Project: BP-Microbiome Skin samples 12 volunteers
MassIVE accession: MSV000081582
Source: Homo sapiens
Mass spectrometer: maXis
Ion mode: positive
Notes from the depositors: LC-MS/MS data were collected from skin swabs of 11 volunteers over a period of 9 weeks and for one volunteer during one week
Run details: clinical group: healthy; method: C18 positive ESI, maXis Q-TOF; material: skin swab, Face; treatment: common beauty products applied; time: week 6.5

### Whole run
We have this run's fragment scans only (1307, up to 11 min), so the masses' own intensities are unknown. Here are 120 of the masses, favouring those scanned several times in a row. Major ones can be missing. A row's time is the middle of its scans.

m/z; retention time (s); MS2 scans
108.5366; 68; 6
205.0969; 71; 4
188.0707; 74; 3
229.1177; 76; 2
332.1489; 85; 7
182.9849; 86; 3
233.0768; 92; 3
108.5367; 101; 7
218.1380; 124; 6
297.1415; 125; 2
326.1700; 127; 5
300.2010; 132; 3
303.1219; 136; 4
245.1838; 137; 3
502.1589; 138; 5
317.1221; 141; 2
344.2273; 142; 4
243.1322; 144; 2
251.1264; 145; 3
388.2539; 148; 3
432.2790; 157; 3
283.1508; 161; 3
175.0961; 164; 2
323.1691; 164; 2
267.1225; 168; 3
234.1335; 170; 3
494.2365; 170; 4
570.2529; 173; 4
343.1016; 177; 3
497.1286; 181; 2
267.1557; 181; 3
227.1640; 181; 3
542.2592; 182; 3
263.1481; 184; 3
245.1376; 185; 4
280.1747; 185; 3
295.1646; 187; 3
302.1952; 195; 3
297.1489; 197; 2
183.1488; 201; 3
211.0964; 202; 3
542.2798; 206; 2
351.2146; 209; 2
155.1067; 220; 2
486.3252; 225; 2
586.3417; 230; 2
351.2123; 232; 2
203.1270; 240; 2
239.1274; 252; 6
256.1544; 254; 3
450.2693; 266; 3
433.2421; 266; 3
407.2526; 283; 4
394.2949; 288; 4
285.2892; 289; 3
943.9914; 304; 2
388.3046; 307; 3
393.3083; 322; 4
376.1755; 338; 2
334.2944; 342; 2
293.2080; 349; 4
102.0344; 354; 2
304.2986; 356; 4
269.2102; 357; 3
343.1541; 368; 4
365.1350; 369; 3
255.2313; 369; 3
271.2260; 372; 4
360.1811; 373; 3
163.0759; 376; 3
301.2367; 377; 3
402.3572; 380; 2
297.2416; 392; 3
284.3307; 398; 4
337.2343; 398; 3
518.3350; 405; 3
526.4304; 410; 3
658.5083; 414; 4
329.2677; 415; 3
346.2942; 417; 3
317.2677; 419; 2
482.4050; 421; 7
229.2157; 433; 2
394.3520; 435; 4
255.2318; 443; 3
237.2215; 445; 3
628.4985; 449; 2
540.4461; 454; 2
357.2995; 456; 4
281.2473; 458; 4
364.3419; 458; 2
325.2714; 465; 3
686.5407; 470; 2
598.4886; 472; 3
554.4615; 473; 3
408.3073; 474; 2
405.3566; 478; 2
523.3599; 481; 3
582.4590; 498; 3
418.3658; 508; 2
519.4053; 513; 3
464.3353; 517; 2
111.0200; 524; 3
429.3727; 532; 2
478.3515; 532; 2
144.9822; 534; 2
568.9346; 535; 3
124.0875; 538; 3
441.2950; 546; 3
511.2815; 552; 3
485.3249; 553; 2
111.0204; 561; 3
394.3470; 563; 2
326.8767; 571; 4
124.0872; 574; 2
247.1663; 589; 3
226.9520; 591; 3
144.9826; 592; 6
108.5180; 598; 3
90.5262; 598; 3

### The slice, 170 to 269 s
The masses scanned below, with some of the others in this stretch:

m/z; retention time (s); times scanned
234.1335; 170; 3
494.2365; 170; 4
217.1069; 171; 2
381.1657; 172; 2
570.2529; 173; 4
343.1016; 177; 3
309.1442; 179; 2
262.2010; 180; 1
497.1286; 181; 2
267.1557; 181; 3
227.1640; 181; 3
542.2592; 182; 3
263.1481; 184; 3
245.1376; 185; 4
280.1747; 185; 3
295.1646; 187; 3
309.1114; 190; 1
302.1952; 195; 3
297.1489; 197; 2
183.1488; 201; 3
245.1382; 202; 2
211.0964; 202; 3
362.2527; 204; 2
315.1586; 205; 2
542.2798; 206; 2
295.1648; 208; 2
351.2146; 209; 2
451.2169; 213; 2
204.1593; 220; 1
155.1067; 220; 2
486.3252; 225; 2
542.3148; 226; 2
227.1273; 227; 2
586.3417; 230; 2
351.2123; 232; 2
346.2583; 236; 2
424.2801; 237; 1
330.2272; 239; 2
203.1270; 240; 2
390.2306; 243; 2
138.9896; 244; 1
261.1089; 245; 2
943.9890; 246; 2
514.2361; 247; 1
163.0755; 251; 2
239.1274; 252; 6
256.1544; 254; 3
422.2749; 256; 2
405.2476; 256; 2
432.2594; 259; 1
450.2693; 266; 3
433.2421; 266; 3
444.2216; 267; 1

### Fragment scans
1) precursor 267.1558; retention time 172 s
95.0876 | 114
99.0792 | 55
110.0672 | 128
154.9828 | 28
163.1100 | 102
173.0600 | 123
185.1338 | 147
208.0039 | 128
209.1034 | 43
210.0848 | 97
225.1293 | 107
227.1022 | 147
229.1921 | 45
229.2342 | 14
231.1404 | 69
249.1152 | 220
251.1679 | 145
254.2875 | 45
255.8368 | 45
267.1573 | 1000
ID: Best ion formula, uncertain: C13H24NaO4+. Another ion of the same compound would help confirm this.

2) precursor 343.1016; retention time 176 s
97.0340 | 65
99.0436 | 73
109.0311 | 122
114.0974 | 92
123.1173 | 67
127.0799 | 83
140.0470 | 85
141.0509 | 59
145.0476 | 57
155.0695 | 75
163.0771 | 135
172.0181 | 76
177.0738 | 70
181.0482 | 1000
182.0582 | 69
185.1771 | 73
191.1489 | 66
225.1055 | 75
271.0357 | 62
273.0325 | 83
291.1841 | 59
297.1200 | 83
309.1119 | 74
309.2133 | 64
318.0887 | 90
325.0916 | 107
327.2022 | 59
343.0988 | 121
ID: Best ion formula, uncertain: C15H19O9+. This scan alone may not settle the call.
Peak assignments: m/z 343.0988 C15H19O9+ (precursor) | m/z 325.0916 C15H17O8+ (H2O lost) | m/z 181.0482 C9H9O4+ | m/z 155.0695 C8H11O3+ | m/z 123.1173 C9H15+ | m/z 99.0436 C5H7O2+

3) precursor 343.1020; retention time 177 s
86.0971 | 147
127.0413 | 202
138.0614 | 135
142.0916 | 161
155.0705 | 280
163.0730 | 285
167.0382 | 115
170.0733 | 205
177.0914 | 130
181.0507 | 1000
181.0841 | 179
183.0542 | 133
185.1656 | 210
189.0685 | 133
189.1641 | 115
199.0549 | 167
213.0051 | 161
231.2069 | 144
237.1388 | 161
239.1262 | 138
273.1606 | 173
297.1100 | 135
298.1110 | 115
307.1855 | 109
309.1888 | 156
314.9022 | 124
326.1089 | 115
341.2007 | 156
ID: Neutral losses: C6H10O5 to 181.0507. Fragments with one fitting formula: 86.0971 C5H12N+. No confident formula. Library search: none.

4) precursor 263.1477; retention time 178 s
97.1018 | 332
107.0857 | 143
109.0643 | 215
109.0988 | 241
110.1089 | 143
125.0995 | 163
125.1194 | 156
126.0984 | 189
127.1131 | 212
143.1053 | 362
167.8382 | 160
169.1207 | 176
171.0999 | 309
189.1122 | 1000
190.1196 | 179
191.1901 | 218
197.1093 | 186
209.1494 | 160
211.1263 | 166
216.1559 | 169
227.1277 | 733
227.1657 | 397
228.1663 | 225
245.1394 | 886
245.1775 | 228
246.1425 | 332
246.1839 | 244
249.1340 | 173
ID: Best ion formula, uncertain: C12H23O6+.
Structure candidates for C12H22O6 [M+H]+, most likely first: CCC(CC(C)(C)C(=O)OCC(O)CO)C(=O)O, p=0.17 | none of these, p=0.83
Peak assignments: m/z 249.1340 C11H21O6+ (CH2 lost) | m/z 245.1394 C12H21O5+ (H2O lost) | m/z 227.1277 C12H19O4+ (2 H2O lost) | m/z 189.1122 C9H17O4+ (C3H6O2 lost) | m/z 171.0999 C9H15O3+ (C3H8O3 lost) | m/z 169.1207 C10H17O2+ (C2H6O4 lost) | m/z 143.1053 C8H15O2+ | m/z 109.0643 C7H9O+ | m/z 107.0857 C8H11+ | m/z 97.1018 C7H13+

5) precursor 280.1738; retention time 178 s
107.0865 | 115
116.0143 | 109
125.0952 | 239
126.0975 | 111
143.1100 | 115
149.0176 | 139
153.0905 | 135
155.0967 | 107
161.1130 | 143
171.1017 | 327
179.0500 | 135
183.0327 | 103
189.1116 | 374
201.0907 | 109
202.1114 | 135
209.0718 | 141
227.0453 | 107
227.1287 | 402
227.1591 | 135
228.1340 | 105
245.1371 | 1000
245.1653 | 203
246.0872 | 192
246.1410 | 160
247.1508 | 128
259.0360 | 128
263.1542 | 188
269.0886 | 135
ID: Best ion formula, uncertain: C12H26NO6+. This scan alone may not settle the call.

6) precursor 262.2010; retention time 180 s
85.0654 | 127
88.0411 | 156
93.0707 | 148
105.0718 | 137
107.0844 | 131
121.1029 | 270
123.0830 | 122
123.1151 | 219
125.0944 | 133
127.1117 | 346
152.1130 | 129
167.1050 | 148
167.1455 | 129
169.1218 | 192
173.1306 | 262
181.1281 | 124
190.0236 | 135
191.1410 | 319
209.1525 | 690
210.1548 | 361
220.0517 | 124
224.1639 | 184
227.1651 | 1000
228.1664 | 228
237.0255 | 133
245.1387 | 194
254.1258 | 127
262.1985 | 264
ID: Best ion formula, uncertain: C13H28NO4+.

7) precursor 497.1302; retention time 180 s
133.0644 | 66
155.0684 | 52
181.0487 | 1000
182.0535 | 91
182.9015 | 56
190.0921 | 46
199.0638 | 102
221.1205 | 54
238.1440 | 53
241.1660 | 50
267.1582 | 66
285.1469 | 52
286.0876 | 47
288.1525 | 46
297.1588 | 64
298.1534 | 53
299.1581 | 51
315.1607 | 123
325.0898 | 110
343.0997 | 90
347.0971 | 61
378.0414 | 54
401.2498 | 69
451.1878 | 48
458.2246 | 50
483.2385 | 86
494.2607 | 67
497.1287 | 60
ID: Ion C22H25O13+, likely [M+H]+ of C22H24O13; structure open.
Structure candidates for C22H24O13 [M+H]+, most likely first: COc1cc(C(=O)OCC2OC(Oc3cc(C(=O)O)ccc3O)C(O)C(O)C2O)cc(OC)c1O, p=0.15 | COc1cc(C(=O)OCC2OC(Oc3ccc(O)c(C(=O)O)c3)C(O)C(O)C2O)cc(OC)c1O, p=0.09 | none of these, p=0.76
Peak assignments: m/z 497.1287 C22H25O13+ (precursor) | m/z 347.0971 C14H19O10+ | m/z 343.0997 C15H19O9+ | m/z 325.0898 C15H17O8+ | m/z 285.1469 C18H21O3+ | m/z 181.0487 C9H9O4+ | m/z 133.0644 C9H9O+

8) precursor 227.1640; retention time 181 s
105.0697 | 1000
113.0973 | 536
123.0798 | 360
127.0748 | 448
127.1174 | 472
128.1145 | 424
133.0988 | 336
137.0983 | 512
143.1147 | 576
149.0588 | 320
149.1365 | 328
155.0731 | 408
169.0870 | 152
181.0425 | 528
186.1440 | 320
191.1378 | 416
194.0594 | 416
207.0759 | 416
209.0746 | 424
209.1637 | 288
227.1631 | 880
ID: Best ion formula, uncertain: C13H23O3+. Much of the strong signal is not assigned to this ion.

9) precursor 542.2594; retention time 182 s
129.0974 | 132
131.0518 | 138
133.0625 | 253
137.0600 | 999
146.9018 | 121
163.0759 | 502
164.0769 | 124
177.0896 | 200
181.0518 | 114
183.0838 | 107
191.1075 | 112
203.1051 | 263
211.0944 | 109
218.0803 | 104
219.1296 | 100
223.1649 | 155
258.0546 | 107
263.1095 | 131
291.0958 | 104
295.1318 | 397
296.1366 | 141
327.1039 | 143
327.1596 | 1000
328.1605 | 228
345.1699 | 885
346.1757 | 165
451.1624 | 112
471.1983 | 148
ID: The ion is C26H40NO11+. Class: Lignan glycosides.
Peak assignments: m/z 471.1983 C26H31O8+ | m/z 345.1699 C20H25O5+ | m/z 295.1318 C19H19O3+ | m/z 218.0803 C12H12NO3+ | m/z 211.0944 C11H15O4+ | m/z 203.1051 C13H15O2+ | m/z 191.1075 C12H15O2+ | m/z 177.0896 C11H13O2+ | m/z 163.0759 C10H11O2+ | m/z 137.0600 C8H9O2+

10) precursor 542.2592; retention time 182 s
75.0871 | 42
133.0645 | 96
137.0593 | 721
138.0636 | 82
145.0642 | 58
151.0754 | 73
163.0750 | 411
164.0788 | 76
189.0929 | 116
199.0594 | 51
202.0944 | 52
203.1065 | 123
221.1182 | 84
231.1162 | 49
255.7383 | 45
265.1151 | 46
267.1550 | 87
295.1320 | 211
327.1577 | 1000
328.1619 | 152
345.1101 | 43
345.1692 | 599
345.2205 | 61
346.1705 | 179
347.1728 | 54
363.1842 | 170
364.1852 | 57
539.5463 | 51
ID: The ion is C26H40NO11+. Class: Lignan glycosides.
Peak assignments: m/z 345.2205 C25H29O+ | m/z 345.1692 C20H25O5+ | m/z 295.1320 C19H19O3+ | m/z 231.1162 C18H15+ | m/z 221.1182 C13H17O3+ | m/z 203.1065 C13H15O2+ | m/z 199.0594 C9H11O5+ | m/z 163.0750 C10H11O2+ | m/z 151.0754 C9H11O2+ | m/z 145.0642 C10H9O+ | m/z 137.0593 C8H9O2+ | m/z 133.0645 C9H9O+

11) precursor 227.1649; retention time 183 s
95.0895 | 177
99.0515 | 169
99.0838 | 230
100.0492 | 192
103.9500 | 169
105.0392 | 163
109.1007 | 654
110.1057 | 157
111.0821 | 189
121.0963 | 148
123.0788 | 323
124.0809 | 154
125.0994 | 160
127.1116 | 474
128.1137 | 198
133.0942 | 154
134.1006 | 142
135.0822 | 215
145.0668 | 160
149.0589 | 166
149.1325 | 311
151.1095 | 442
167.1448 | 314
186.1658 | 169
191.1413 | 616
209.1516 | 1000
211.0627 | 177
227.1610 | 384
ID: The ion is C13H23O3+. Much of the strong signal is not assigned to this ion.

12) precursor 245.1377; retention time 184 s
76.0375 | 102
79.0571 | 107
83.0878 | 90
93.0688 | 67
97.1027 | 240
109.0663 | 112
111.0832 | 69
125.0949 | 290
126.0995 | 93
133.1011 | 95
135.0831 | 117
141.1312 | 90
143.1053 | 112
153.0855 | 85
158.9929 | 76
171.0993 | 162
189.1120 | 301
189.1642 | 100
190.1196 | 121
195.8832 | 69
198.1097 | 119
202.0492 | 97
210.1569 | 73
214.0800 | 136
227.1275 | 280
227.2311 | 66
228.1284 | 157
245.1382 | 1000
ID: The ion is C12H21O5+.

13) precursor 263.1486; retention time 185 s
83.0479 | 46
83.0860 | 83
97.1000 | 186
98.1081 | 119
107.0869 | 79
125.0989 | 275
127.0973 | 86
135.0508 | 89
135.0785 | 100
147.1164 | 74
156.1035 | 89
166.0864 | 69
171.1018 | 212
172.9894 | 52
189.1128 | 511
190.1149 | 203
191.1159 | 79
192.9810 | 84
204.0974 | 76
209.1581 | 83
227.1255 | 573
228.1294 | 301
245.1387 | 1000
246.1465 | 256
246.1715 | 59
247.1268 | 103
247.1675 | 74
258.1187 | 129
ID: Ion C12H23O6+, likely [M+H]+ of C12H22O6; structure open. Class: Hydroxy acids and derivatives.
Peak assignments: m/z 245.1387 C12H21O5+ (H2O lost) | m/z 227.1255 C12H19O4+ (2 H2O lost) | m/z 189.1128 C9H17O4+ (C3H6O2 lost) | m/z 171.1018 C9H15O3+ (C3H8O3 lost) | m/z 147.1164 C11H15+ | m/z 107.0869 C8H11+ | m/z 97.1000 C7H13+ | m/z 83.0860 C6H11+ | m/z 83.0479 C5H7O+

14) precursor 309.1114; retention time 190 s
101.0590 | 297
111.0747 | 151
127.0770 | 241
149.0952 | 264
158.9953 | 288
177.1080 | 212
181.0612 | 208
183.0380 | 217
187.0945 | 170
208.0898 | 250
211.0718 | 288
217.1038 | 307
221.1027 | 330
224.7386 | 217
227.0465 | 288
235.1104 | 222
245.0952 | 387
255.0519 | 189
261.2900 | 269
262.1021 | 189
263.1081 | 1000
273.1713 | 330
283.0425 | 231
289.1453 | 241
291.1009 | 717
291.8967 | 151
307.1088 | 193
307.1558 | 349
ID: Best ion formula, uncertain: C19H17O4+. Much of the strong signal is not assigned to this ion.

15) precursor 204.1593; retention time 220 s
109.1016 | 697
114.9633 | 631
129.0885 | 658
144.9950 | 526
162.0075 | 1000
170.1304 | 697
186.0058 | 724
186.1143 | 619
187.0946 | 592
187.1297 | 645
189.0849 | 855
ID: Best ion formula, uncertain: C10H22NO3+. Much of the strong signal is not assigned to this ion.

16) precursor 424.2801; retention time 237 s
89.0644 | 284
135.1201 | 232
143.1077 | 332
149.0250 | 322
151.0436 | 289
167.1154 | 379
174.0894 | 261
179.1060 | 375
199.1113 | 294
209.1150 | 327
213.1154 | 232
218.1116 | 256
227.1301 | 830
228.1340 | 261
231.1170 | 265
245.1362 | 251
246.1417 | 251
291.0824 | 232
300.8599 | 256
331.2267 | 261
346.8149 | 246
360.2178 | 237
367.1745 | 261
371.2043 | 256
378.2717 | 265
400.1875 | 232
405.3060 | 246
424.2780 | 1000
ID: Neutral losses: CH2O2 to 378.2717. Fragments with one fitting formula: 143.1077 C8H15O2+. No confident formula. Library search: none.

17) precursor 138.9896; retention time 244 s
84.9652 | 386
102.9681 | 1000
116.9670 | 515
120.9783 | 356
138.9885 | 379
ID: Reads as inorganic or metal-containing ion.

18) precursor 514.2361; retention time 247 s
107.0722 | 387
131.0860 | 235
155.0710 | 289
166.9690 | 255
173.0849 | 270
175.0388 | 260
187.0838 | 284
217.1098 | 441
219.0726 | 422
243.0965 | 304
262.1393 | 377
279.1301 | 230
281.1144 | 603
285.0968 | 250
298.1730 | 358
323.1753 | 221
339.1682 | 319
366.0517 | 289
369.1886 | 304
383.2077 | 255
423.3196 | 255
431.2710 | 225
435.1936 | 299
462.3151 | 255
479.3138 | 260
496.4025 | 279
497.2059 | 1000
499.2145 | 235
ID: Neutral losses: NH3 to 497.2059. Fragments with one fitting formula: 131.0860 C10H11+. Tentative formulas, best first: C27H36N3O5S+, score 0.20. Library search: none.

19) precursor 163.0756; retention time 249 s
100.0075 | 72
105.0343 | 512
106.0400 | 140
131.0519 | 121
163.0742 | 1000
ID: The ion is C10H11O2+.
Structure candidates for C10H10O2 [M+H]+, most likely first: 3-methoxy-1-phenylprop-2-en-1-one, COC=CC(=O)c1ccccc1, p=0.12 | Benzoylacetone, CC(=O)CC(=O)c1ccccc1, p=0.05 | none of these, p=0.83
Peak assignments: m/z 163.0742 C10H11O2+ (precursor) | m/z 105.0343 C7H5O+ (C3H6O lost)

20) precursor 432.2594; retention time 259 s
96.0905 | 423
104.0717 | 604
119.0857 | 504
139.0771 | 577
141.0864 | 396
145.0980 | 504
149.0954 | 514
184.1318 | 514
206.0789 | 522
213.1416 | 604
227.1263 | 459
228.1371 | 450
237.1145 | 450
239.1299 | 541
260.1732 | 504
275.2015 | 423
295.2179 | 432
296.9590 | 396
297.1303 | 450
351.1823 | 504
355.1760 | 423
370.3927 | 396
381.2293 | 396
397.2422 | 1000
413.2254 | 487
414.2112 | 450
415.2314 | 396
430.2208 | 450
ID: The ion is C21H38NO8+. Another ion of the same compound would help confirm this.

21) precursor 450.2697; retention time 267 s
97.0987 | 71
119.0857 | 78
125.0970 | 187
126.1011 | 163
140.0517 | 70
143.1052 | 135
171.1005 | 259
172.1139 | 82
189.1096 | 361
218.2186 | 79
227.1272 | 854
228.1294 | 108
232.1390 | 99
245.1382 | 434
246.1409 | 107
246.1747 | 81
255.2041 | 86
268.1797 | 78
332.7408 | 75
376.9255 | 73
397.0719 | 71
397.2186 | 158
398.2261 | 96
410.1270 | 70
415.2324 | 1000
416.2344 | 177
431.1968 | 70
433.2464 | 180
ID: Best ion formula, uncertain: C21H40NO9+.
Peak assignments: m/z 433.2464 C21H37O9+ (NH3 lost) | m/z 415.2324 C21H35O8+ (H2O + NH3 lost) | m/z 397.2186 C21H33O7+ (2 H2O + NH3 lost) | m/z 245.1382 C12H21O5+ | m/z 227.1272 C12H19O4+ | m/z 171.1005 C9H15O3+ | m/z 143.1052 C8H15O2+ | m/z 125.0970 C8H13O+ | m/z 119.0857 C9H11+

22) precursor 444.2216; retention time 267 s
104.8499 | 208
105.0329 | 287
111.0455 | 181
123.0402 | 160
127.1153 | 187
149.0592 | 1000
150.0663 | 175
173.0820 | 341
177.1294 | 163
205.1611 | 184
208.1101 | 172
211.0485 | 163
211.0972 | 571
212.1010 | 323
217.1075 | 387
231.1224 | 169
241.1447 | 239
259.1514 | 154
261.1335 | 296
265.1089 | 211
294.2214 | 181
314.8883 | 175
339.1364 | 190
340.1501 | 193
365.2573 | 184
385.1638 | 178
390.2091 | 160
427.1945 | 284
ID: Neutral losses: NH3 to 427.1945, C8H13NO5 to 241.1447. No confident formula. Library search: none.

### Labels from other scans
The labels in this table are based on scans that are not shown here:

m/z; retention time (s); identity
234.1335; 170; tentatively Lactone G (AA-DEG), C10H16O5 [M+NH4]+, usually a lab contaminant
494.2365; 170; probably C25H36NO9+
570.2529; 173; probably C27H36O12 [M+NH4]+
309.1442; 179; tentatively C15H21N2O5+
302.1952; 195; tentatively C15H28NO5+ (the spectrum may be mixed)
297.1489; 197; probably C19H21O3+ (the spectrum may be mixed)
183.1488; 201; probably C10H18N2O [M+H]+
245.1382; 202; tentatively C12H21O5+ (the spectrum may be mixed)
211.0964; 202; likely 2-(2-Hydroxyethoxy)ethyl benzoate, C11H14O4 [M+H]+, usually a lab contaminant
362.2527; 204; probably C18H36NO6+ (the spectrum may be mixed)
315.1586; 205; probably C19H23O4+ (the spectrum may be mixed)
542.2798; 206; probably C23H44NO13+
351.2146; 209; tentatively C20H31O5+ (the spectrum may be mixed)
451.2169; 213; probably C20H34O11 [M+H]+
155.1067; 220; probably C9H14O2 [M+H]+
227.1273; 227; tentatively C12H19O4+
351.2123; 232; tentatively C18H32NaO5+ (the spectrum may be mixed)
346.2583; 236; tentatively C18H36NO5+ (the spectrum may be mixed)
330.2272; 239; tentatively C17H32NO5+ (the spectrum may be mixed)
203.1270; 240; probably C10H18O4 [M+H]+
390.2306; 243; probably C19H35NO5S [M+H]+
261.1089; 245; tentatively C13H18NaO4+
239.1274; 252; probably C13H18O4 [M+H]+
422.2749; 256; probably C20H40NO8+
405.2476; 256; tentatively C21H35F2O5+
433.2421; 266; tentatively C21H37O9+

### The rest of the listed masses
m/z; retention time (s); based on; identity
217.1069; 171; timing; probably [M+H]+ of the molecule that gives 234.1335 (tentatively Lactone G (AA-DEG)), usually a lab contaminant
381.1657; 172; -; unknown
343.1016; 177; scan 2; tentatively C15H19O9+
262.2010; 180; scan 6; tentatively C13H28NO4+
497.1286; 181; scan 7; probably C22H24O13 [M+H]+
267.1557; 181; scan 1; tentatively C13H24NaO4+
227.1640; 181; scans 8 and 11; tentatively C13H23O3+ (the spectrum may be mixed)
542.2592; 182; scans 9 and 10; C26H40NO11+
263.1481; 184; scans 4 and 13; probably C12H22O6 [M+H]+
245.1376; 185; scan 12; probably C12H21O5+
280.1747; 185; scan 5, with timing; probably [M+NH4]+ of the molecule that gives 263.1481 (C12H22O6)
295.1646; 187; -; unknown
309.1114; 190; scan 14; tentatively C19H17O4+ (the spectrum may be mixed)
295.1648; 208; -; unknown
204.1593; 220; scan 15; tentatively C10H22NO3+ (the spectrum may be mixed)
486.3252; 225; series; likely an ethoxylated polymer, one of a series 44.026 Da apart in neutral mass
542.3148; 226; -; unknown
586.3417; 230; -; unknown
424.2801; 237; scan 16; unknown
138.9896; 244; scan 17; probably an inorganic or metal-containing ion
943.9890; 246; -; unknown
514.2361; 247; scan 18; unknown
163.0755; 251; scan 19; C10H11O2+
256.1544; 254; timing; probably [M+NH4]+ of the molecule that gives 239.1274 (C13H18O4)
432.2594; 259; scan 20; probably C21H38NO8+
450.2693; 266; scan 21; tentatively C21H40NO9+
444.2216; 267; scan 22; unknown

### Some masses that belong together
- At 170 s, 2 masses probably come from one molecule, tentatively Lactone G (AA-DEG) (C10H16O5), usually a lab contaminant: 234.1335 [M+NH4]+ and 217.1069 [M+H]+.
- At 184 s, 2 masses probably come from one molecule, C12H22O6: 263.1481 [M+H]+ and 280.1747 [M+NH4]+.
- At 252 s, 2 masses probably come from one molecule, C13H18O4: 239.1274 [M+H]+ and 256.1544 [M+NH4]+.